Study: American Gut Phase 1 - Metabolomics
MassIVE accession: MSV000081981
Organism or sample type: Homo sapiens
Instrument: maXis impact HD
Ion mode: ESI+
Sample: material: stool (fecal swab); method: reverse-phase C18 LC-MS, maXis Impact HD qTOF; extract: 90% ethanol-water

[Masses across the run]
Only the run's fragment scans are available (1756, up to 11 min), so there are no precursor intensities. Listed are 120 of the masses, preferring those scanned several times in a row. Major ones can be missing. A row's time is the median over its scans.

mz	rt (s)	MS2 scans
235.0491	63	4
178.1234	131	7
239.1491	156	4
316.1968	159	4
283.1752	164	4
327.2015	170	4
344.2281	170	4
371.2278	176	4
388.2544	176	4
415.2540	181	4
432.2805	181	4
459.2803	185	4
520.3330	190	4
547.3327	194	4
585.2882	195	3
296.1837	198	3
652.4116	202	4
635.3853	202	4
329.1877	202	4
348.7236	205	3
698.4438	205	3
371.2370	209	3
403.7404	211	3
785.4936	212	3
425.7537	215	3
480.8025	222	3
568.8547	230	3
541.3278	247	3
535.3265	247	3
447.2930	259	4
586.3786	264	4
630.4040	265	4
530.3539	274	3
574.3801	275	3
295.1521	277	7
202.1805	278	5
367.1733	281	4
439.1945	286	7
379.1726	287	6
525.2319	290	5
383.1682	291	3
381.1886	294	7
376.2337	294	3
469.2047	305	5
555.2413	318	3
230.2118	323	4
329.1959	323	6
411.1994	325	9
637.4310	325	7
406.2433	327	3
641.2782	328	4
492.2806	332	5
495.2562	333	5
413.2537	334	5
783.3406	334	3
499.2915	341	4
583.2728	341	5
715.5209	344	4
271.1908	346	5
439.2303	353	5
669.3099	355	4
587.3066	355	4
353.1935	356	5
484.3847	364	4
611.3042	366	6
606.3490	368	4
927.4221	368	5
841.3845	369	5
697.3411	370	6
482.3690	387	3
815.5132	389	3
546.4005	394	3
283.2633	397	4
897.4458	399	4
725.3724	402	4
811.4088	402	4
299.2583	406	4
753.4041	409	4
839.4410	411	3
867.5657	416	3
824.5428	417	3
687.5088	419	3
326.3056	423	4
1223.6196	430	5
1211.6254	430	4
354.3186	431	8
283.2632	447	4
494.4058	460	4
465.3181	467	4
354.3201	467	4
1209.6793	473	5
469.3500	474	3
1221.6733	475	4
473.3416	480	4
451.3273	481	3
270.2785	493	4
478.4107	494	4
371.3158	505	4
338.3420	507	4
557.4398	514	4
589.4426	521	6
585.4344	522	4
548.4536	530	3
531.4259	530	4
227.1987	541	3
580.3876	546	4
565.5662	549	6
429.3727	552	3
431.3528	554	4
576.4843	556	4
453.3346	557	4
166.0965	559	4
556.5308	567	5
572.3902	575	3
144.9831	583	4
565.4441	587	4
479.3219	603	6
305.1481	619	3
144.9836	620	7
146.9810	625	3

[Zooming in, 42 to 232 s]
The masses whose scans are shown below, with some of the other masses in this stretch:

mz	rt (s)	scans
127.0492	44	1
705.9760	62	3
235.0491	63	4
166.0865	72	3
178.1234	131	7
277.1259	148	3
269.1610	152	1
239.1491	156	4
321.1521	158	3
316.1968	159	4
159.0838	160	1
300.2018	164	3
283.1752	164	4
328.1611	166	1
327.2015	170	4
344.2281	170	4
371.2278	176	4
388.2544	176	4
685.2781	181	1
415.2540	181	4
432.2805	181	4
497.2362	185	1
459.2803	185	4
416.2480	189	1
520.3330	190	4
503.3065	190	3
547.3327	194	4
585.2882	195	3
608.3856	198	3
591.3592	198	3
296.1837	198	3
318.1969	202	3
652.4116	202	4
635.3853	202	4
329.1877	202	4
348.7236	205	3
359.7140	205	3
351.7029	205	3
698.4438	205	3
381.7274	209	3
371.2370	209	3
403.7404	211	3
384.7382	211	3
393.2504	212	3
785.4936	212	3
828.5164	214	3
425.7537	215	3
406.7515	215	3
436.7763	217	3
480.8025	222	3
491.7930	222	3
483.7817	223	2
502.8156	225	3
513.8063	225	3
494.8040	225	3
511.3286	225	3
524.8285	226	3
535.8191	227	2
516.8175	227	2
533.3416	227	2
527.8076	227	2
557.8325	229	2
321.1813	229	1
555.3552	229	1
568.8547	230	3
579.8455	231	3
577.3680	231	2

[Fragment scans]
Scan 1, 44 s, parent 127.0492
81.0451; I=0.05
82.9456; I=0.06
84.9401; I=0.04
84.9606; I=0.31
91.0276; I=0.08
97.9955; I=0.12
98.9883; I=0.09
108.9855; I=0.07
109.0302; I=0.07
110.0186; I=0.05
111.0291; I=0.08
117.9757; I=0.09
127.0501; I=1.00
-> Precursor loses 2 H2O to 91.0276. Small ions: 81.0451 C4H5N2+. Formula: undetermined. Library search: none.

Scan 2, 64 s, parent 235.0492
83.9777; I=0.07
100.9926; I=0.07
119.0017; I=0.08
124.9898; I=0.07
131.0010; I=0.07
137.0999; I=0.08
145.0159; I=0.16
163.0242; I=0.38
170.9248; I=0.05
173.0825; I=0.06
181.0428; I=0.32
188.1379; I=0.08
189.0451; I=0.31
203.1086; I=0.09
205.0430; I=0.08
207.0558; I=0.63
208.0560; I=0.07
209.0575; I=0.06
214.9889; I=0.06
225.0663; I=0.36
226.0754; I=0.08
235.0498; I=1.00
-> Reads as metal adduct ion.

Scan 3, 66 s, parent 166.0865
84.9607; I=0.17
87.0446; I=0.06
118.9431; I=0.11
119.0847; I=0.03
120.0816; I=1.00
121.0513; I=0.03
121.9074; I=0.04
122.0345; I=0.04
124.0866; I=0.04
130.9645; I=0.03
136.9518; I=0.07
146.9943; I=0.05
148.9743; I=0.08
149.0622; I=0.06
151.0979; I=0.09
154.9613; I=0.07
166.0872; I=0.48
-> The ion is C9H12NO2+. This scan alone may not settle the call.

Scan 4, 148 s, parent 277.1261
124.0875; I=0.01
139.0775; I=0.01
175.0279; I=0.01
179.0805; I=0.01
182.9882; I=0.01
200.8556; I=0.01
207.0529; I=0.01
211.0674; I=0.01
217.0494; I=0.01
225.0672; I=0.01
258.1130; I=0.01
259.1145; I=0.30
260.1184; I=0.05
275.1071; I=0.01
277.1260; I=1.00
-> Precursor loses H2O to 259.1145. Candidate ion formulas, none certain: C11H18N4NaO3+, score 0.09. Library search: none.

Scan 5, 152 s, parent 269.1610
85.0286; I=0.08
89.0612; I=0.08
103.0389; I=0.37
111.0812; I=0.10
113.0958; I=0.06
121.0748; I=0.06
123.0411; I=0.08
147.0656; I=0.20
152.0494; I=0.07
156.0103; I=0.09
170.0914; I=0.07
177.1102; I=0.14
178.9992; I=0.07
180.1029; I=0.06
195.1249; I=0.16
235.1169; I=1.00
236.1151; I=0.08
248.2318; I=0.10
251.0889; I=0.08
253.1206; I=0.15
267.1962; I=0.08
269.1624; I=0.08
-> Small ions: 170.0914 C7H12N3O2+. Formula: undetermined. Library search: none.

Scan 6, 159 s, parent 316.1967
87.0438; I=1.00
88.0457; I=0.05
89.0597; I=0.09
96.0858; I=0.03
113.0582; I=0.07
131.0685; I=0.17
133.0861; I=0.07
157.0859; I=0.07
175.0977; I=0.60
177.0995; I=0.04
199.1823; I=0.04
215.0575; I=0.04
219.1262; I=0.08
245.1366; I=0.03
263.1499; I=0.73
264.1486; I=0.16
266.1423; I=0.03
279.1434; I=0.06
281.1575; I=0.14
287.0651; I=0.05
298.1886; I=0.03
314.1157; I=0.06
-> Small ions: 89.0597 C4H9O2+, 87.0438 C4H7O2+. Formula: undetermined. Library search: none.

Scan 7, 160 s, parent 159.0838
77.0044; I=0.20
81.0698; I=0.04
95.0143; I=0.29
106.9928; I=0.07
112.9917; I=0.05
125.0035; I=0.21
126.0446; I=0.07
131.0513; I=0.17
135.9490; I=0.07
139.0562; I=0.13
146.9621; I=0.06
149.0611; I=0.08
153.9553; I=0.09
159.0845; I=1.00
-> Precursor loses C2H4 to 131.0513. Small ions: 81.0698 C6H9+. Formula: undetermined. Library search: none.

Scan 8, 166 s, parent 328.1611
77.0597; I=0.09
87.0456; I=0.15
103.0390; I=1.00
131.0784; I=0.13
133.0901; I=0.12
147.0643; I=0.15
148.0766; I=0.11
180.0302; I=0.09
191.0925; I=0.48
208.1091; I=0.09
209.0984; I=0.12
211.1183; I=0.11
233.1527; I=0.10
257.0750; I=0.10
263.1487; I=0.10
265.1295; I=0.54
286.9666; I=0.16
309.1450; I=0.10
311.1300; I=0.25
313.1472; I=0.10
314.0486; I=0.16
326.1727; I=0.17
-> Small ions: 103.0390 C4H7O3+, 77.0597 C3H9O2+. Formula: undetermined. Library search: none.

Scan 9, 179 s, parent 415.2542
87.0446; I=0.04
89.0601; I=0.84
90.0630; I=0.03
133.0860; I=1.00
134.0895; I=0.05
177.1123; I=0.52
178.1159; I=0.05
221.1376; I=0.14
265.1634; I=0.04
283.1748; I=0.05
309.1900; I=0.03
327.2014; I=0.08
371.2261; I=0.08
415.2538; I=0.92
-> Level 2: Nonaethylene glycol | C18H38O10 | [M+H]+ | OCCOCCOCCOCCOCCOCCOCCOCCOCCO.
Peak formulas, by exact mass: 415.2538 C18H39O10+ (precursor); 371.2261 C16H35O9+ (C2H4O lost); 327.2014 C14H31O8+ (piece *OCCOCCOCCOCCOCCOCCOCCO); 309.1900 C14H29O7+ (piece *CCOCCOCCOCCOCCOCCOCCO); 283.1748 C12H27O7+ (piece *OCCOCCOCCOCCOCCOCCO); 265.1634 C12H25O6+ (piece *CCOCCOCCOCCOCCOCCO); 221.1376 C10H21O5+ (piece *CCOCCOCCOCCOCCO); 89.0601 C4H9O2+ (piece *CCOCCO); 87.0446 C4H7O2+

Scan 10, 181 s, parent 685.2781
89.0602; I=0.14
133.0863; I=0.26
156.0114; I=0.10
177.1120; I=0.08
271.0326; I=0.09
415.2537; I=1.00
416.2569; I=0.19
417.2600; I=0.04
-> Small ions: 89.0602 C4H9O2+. Formula: undetermined. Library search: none.

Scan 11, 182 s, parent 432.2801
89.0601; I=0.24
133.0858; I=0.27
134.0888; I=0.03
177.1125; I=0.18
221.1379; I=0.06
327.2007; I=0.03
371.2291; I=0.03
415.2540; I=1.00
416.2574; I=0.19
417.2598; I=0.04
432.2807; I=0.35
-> Appears at about the same time as scan 9, and the two masses fit one molecule, C18H38O10, as [M+H]+ there and [M+NH4]+ here. [M+NH4]+ of C18H38O10, probably Nonaethylene glycol, OCCOCCOCCOCCOCCOCCOCCOCCOCCO.
Structure candidates for C18H38O10 [M+NH4]+, most likely first: Nonaethylene glycol, OCCOCCOCCOCCOCCOCCOCCOCCOCCO (0.87); other (0.13)
Peak formulas, by exact mass: 432.2807 C18H42NO10+ (precursor); 415.2540 C18H39O10+ (NH3 lost); 221.1379 C10H21O5+ (piece *CCOCCOCCOCCOCCO); 89.0601 C4H9O2+ (piece *CCOCCO)

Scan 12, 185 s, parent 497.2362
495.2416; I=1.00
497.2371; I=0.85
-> The ion is C20H42KO11+. Another ion of the same compound would help confirm this.

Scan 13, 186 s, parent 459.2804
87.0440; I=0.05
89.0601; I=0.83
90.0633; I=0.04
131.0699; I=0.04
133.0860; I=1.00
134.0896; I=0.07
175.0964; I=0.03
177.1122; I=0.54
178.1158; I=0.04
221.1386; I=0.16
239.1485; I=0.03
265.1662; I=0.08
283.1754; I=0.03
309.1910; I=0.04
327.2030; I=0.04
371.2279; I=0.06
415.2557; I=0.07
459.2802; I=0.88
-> C20H42O11, seen as [M+H]+. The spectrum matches decaethylene glycol, OCCOCCOCCOCCOCCOCCOCCOCCOCCOCCO (MSI level 2).
Peak formulas, by exact mass: 459.2802 C20H43O11+ (precursor); 371.2279 C16H35O9+ (piece *OCCOCCOCCOCCOCCOCCOCCOCCO); 309.1910 C14H29O7+ (piece *CCOCCOCCOCCOCCOCCOCCO); 283.1754 C12H27O7+ (piece *OCCOCCOCCOCCOCCOCCO); 239.1485 C10H23O6+ (piece *OCCOCCOCCOCCOCCO); 221.1386 C10H21O5+ (piece *CCOCCOCCOCCOCCO); 175.0964 C8H15O4+; 131.0699 C6H11O3+; 89.0601 C4H9O2+ (piece *CCOCCO); 87.0440 C4H7O2+

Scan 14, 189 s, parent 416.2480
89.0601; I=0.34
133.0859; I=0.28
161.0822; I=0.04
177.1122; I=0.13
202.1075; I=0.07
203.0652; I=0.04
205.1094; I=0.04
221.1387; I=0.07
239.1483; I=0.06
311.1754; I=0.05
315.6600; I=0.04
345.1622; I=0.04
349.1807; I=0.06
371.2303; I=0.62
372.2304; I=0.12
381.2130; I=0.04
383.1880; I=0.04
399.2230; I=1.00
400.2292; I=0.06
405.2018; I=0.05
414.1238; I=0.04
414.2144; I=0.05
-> C17H38NO10+; most likely C17H34O10 as [M+NH4]+. No structure assigned.
Structure candidates for C17H34O10 [M+NH4]+, most likely first: O=COCCOCCOCCOCCOCCOCCOCCOCCO (in silico) (0.19); other (0.81)
Peak formulas, by exact mass: 399.2230 C17H35O10+ (NH3 lost); 381.2130 C17H33O9+ (H2O + NH3 lost); 239.1483 C10H23O6+; 221.1387 C10H21O5+; 202.1075 C9H16NO4+; 89.0601 C4H9O2+

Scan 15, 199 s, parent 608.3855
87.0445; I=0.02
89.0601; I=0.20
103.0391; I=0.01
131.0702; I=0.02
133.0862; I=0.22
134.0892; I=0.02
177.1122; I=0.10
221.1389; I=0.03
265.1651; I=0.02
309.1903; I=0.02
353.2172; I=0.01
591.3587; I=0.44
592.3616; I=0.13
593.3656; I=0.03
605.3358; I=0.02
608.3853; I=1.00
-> [M+NH4]+ of C26H54O14, probably HO-PEG13-OH, OCCOCCOCCOCCOCCOCCOCCOCCOCCOCCOCCOCCOCCO.
Structure candidates for C26H54O14 [M+NH4]+, most likely first: HO-PEG13-OH, OCCOCCOCCOCCOCCOCCOCCOCCOCCOCCOCCOCCOCCO (0.86); other (0.14)
Peak formulas, by exact mass: 608.3853 C26H58NO14+ (precursor); 591.3587 C26H55O14+ (NH3 lost); 309.1903 C14H29O7+ (piece *CCOCCOCCOCCOCCOCCOCCO); 265.1651 C12H25O6+ (piece *CCOCCOCCOCCOCCOCCO); 221.1389 C10H21O5+ (piece *CCOCCOCCOCCOCCO); 89.0601 C4H9O2+ (piece *CCOCCO); 87.0445 C4H7O2+

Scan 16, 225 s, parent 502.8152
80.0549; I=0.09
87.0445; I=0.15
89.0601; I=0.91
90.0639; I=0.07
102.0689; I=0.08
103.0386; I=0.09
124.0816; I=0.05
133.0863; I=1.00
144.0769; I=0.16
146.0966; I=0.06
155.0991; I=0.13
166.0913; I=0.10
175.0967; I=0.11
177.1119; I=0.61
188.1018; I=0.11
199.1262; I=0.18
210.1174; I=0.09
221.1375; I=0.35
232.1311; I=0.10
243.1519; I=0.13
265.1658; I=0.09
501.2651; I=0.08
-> Small ions: 146.0966 C10H12N+, 103.0386 C4H7O3+, 89.0601 C4H9O2+, 87.0445 C4H7O2+. Possible markers: 89.0601 (polyethylene glycol unit). Formula: undetermined. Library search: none.

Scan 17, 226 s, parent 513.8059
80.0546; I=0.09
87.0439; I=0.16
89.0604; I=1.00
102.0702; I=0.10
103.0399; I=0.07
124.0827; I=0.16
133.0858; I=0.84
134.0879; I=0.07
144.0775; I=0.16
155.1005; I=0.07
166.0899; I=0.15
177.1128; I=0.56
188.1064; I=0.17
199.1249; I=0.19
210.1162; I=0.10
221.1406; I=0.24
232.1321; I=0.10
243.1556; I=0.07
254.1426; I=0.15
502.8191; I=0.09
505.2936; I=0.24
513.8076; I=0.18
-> Small ions: 89.0604 C4H9O2+, 87.0439 C4H7O2+. Possible markers: 89.0604 (polyethylene glycol unit). Formula: undetermined. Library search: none.

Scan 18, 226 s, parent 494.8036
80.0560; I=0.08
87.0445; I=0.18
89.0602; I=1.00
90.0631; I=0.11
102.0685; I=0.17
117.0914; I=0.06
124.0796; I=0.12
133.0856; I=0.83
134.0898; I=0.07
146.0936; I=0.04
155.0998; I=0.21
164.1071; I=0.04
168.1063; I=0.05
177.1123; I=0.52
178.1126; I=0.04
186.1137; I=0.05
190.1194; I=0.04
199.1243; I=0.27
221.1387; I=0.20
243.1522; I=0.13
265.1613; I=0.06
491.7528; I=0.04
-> Small ions: 117.0914 C6H13O2+, 89.0602 C4H9O2+, 87.0445 C4H7O2+. Possible markers: 89.0602 (polyethylene glycol unit). Formula: undetermined. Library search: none.

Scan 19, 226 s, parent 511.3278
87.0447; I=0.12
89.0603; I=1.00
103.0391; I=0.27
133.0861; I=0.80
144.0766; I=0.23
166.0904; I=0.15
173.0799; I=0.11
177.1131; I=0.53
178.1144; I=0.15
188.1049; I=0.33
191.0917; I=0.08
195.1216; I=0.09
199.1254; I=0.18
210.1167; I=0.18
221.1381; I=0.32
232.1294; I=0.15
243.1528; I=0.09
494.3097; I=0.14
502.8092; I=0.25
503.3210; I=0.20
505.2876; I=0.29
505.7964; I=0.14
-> Tentative composition C28H47O8+. This scan alone may not settle the call.
Peak formulas, by exact mass: 195.1216 C8H19O5+; 191.0917 C8H15O5+; 173.0799 C8H13O4+; 103.0391 C4H7O3+; 87.0447 C4H7O2+

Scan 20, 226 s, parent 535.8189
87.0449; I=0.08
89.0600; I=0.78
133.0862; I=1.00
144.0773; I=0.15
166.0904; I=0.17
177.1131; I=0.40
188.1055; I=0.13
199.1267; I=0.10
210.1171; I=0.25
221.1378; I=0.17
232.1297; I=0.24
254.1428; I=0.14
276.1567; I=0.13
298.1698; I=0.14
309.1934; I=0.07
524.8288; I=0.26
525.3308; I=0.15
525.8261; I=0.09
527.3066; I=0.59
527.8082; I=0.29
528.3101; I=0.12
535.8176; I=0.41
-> Small ions: 89.0600 C4H9O2+. Possible markers: 89.0600 (polyethylene glycol unit). Formula: undetermined. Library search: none.

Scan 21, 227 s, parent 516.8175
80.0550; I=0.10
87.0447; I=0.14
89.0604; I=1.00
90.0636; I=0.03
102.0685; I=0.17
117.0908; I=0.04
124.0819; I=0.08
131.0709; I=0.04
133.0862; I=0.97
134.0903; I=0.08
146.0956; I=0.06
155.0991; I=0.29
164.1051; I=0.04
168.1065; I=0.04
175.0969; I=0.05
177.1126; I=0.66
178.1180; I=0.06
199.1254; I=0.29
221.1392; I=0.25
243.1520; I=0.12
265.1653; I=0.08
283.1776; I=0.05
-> Small ions: 146.0956 C10H12N+, 89.0604 C4H9O2+, 87.0447 C4H7O2+. Possible markers: 89.0604 (polyethylene glycol unit). Formula: undetermined. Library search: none.

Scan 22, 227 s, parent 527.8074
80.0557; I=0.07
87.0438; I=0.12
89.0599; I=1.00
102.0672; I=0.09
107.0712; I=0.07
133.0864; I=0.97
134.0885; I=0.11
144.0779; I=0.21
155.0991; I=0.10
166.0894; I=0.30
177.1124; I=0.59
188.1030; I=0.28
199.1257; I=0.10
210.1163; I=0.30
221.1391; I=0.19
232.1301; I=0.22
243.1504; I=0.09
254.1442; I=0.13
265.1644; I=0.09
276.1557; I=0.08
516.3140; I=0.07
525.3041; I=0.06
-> Small ions: 89.0599 C4H9O2+, 87.0438 C4H7O2+. Possible markers: 89.0599 (polyethylene glycol unit). Formula: undetermined. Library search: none.

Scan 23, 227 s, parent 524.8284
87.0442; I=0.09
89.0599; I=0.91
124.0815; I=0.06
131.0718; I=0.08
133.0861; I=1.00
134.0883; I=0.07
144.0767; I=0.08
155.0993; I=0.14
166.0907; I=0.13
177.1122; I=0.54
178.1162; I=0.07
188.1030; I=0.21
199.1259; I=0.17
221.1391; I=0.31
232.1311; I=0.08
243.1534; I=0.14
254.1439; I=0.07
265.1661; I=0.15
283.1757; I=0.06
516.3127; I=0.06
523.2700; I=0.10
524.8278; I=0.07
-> Small ions: 89.0599 C4H9O2+, 87.0442 C4H7O2+. Possible markers: 89.0599 (polyethylene glycol unit). Formula: undetermined. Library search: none.

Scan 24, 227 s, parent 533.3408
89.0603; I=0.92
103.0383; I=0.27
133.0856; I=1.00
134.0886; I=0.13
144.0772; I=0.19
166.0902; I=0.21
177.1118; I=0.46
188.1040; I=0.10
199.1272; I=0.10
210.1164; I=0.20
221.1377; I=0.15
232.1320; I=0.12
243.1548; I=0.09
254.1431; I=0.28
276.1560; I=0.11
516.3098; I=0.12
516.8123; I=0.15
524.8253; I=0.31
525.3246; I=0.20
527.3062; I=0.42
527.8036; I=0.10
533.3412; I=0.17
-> Small ions: 103.0383 C4H7O3+, 89.0603 C4H9O2+. Possible markers: 89.0603 (polyethylene glycol unit). Formula: undetermined. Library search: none.

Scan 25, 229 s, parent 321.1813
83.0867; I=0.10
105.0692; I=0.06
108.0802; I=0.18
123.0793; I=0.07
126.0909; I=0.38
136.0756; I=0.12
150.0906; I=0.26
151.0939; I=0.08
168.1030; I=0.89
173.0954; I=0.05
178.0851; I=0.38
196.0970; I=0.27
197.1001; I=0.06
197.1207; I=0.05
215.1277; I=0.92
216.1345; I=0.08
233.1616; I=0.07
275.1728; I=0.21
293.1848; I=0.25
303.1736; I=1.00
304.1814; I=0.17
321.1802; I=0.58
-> C17H25N2O4+; most likely C17H24N2O4 as [M+H]+. No structure assigned.
Peak formulas, by exact mass: 321.1802 C17H25N2O4+ (precursor); 293.1848 C16H25N2O3+ (CO lost); 215.1277 C11H19O4+; 196.0970 C10H14NO3+; 178.0851 C10H12NO2+; 173.0954 C12H13O+; 150.0906 C9H12NO+; 136.0756 C8H10NO+; 126.0909 C7H12NO+; 123.0793 C8H11O+; 108.0802 C7H10N+; 105.0692 C8H9+

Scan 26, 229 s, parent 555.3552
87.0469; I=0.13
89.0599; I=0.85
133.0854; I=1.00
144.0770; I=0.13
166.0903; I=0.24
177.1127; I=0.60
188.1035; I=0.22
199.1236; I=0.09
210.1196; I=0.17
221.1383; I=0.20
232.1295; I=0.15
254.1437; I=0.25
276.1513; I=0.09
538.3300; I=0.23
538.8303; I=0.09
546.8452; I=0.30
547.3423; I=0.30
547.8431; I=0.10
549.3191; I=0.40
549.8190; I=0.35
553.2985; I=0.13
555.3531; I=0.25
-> Precursor loses NH3 to 538.3300. Small ions: 89.0599 C4H9O2+. Possible markers: 89.0599 (polyethylene glycol unit). Formula: undetermined. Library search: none.

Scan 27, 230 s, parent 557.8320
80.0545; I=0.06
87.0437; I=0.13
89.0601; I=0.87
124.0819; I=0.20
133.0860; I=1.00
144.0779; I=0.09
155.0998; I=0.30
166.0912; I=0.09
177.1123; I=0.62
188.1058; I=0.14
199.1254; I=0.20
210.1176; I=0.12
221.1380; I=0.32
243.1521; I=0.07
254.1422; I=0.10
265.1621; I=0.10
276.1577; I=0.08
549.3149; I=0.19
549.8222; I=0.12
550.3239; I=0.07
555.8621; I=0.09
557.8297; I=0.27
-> Small ions: 89.0601 C4H9O2+, 87.0437 C4H7O2+. Possible markers: 89.0601 (polyethylene glycol unit). Formula: undetermined. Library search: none.

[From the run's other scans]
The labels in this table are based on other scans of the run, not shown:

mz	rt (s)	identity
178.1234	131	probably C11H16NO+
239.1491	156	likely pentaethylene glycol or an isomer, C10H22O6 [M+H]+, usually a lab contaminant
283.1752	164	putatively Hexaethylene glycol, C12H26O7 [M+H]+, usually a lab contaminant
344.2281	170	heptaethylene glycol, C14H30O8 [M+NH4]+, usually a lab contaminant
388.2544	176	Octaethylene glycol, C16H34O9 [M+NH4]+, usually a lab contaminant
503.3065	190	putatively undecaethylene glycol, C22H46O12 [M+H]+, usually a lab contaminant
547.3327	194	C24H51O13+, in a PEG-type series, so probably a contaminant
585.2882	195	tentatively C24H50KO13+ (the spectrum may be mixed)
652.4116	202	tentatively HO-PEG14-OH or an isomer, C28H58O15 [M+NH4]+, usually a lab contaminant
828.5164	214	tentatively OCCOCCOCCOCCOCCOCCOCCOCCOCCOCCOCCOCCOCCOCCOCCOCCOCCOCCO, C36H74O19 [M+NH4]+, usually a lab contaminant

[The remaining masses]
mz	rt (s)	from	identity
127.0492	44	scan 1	unassigned
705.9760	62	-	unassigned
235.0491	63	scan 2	probably a metal adduct ion
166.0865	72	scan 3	probably C9H12NO2+
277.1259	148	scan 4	unassigned
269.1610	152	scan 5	unassigned
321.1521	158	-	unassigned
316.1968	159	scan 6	unassigned
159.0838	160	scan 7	unassigned
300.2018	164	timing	probably [M+NH4]+ of the molecule that gives 283.1752 (putatively Hexaethylene glycol), usually a lab contaminant
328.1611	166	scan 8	unassigned
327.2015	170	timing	probably [M+H]+ of the molecule that gives 344.2281 (heptaethylene glycol), usually a lab contaminant
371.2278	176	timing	probably [M+H]+ of the molecule that gives 388.2544 (Octaethylene glycol), usually a lab contaminant
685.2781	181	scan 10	unassigned
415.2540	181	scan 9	putatively Nonaethylene glycol, C18H38O10 [M+H]+, usually a lab contaminant
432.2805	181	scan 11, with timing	probably [M+NH4]+ of the molecule that gives 415.2540 (putatively Nonaethylene glycol), usually a lab contaminant
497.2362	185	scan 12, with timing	probably [M+K]+ of the molecule that gives 459.2803 (putatively decaethylene glycol), usually a lab contaminant
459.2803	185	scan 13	putatively decaethylene glycol, C20H42O11 [M+H]+, usually a lab contaminant
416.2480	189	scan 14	probably C17H34O10 [M+NH4]+
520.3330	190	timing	probably [M+NH4]+ of the molecule that gives 503.3065 (putatively undecaethylene glycol), usually a lab contaminant
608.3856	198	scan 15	likely HO-PEG13-OH, C26H54O14 [M+NH4]+, usually a lab contaminant
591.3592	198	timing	probably [M+H]+ of the molecule that gives 608.3856 (likely HO-PEG13-OH), usually a lab contaminant
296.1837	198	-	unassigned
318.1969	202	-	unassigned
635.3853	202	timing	probably [M+H]+ of the molecule that gives 652.4116 (tentatively HO-PEG14-OH or an isomer), usually a lab contaminant
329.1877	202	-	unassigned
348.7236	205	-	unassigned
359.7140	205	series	probably an ethoxylated polymer, one of a series with steps of C2H4O
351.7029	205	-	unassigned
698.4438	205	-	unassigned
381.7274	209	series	probably an ethoxylated polymer, one of a series with steps of C2H4O
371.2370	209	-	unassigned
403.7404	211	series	probably an ethoxylated polymer, one of a series with steps of C2H4O
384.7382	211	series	probably an ethoxylated polymer, one of a series with steps of C2H4O
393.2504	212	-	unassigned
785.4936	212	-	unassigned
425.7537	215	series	probably an ethoxylated polymer, one of a series with steps of C2H4O
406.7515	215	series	probably an ethoxylated polymer, one of a series with steps of C2H4O
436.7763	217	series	probably an ethoxylated polymer, one of a series with steps of C2H4O
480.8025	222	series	probably an ethoxylated polymer, one of a series with steps of C2H4O
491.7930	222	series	probably an ethoxylated polymer, one of a series with steps of C2H4O
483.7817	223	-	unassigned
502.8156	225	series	probably an ethoxylated polymer, one of a series with steps of C2H4O
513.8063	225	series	probably an ethoxylated polymer, one of a series with steps of C2H4O
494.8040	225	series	probably an ethoxylated polymer, one of a series with steps of C2H4O
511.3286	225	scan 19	tentatively C28H47O8+, in a PEG-type series, so probably a contaminant
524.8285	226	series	probably an ethoxylated polymer, one of a series with steps of C2H4O
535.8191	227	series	probably an ethoxylated polymer, one of a series with steps of C2H4O
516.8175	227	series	probably an ethoxylated polymer, one of a series with steps of C2H4O
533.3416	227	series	probably an ethoxylated polymer, one of a series with steps of C2H4O
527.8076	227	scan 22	unassigned
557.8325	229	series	probably an ethoxylated polymer, one of a series with steps of C2H4O
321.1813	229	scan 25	probably C17H24N2O4 [M+H]+
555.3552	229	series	probably an ethoxylated polymer, one of a series with steps of C2H4O
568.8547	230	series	probably an ethoxylated polymer, one of a series with steps of C2H4O
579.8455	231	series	probably an ethoxylated polymer, one of a series with steps of C2H4O
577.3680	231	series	probably an ethoxylated polymer, one of a series with steps of C2H4O

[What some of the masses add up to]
- At 164 s, 2 masses probably come from one molecule, putatively Hexaethylene glycol (C12H26O7), usually a lab contaminant: 283.1752 [M+H]+ and 300.2018 [M+NH4]+.
- At 170 s, 2 masses probably come from one molecule, heptaethylene glycol (C14H30O8), usually a lab contaminant: 344.2281 [M+NH4]+ and 327.2015 [M+H]+.
- At 176 s, 2 masses probably come from one molecule, Octaethylene glycol (C16H34O9), usually a lab contaminant: 388.2544 [M+NH4]+ and 371.2278 [M+H]+.
- At 181 s, 2 masses probably come from one molecule, putatively Nonaethylene glycol (C18H38O10), usually a lab contaminant: 415.2540 [M+H]+ and 432.2805 [M+NH4]+.
- At 185 s, 2 masses probably come from one molecule, putatively decaethylene glycol (C20H42O11), usually a lab contaminant: 459.2803 [M+H]+ and 497.2362 [M+K]+.
- At 190 s, 2 masses probably come from one molecule, putatively undecaethylene glycol (C22H46O12), usually a lab contaminant: 503.3065 [M+H]+ and 520.3330 [M+NH4]+.
- At 198 s, 2 masses probably come from one molecule, likely HO-PEG13-OH (C26H54O14), usually a lab contaminant: 608.3856 [M+NH4]+ and 591.3592 [M+H]+.
- At 202 s, 2 masses probably come from one molecule, tentatively HO-PEG14-OH or an isomer (C28H58O15), usually a lab contaminant: 652.4116 [M+NH4]+ and 635.3853 [M+H]+.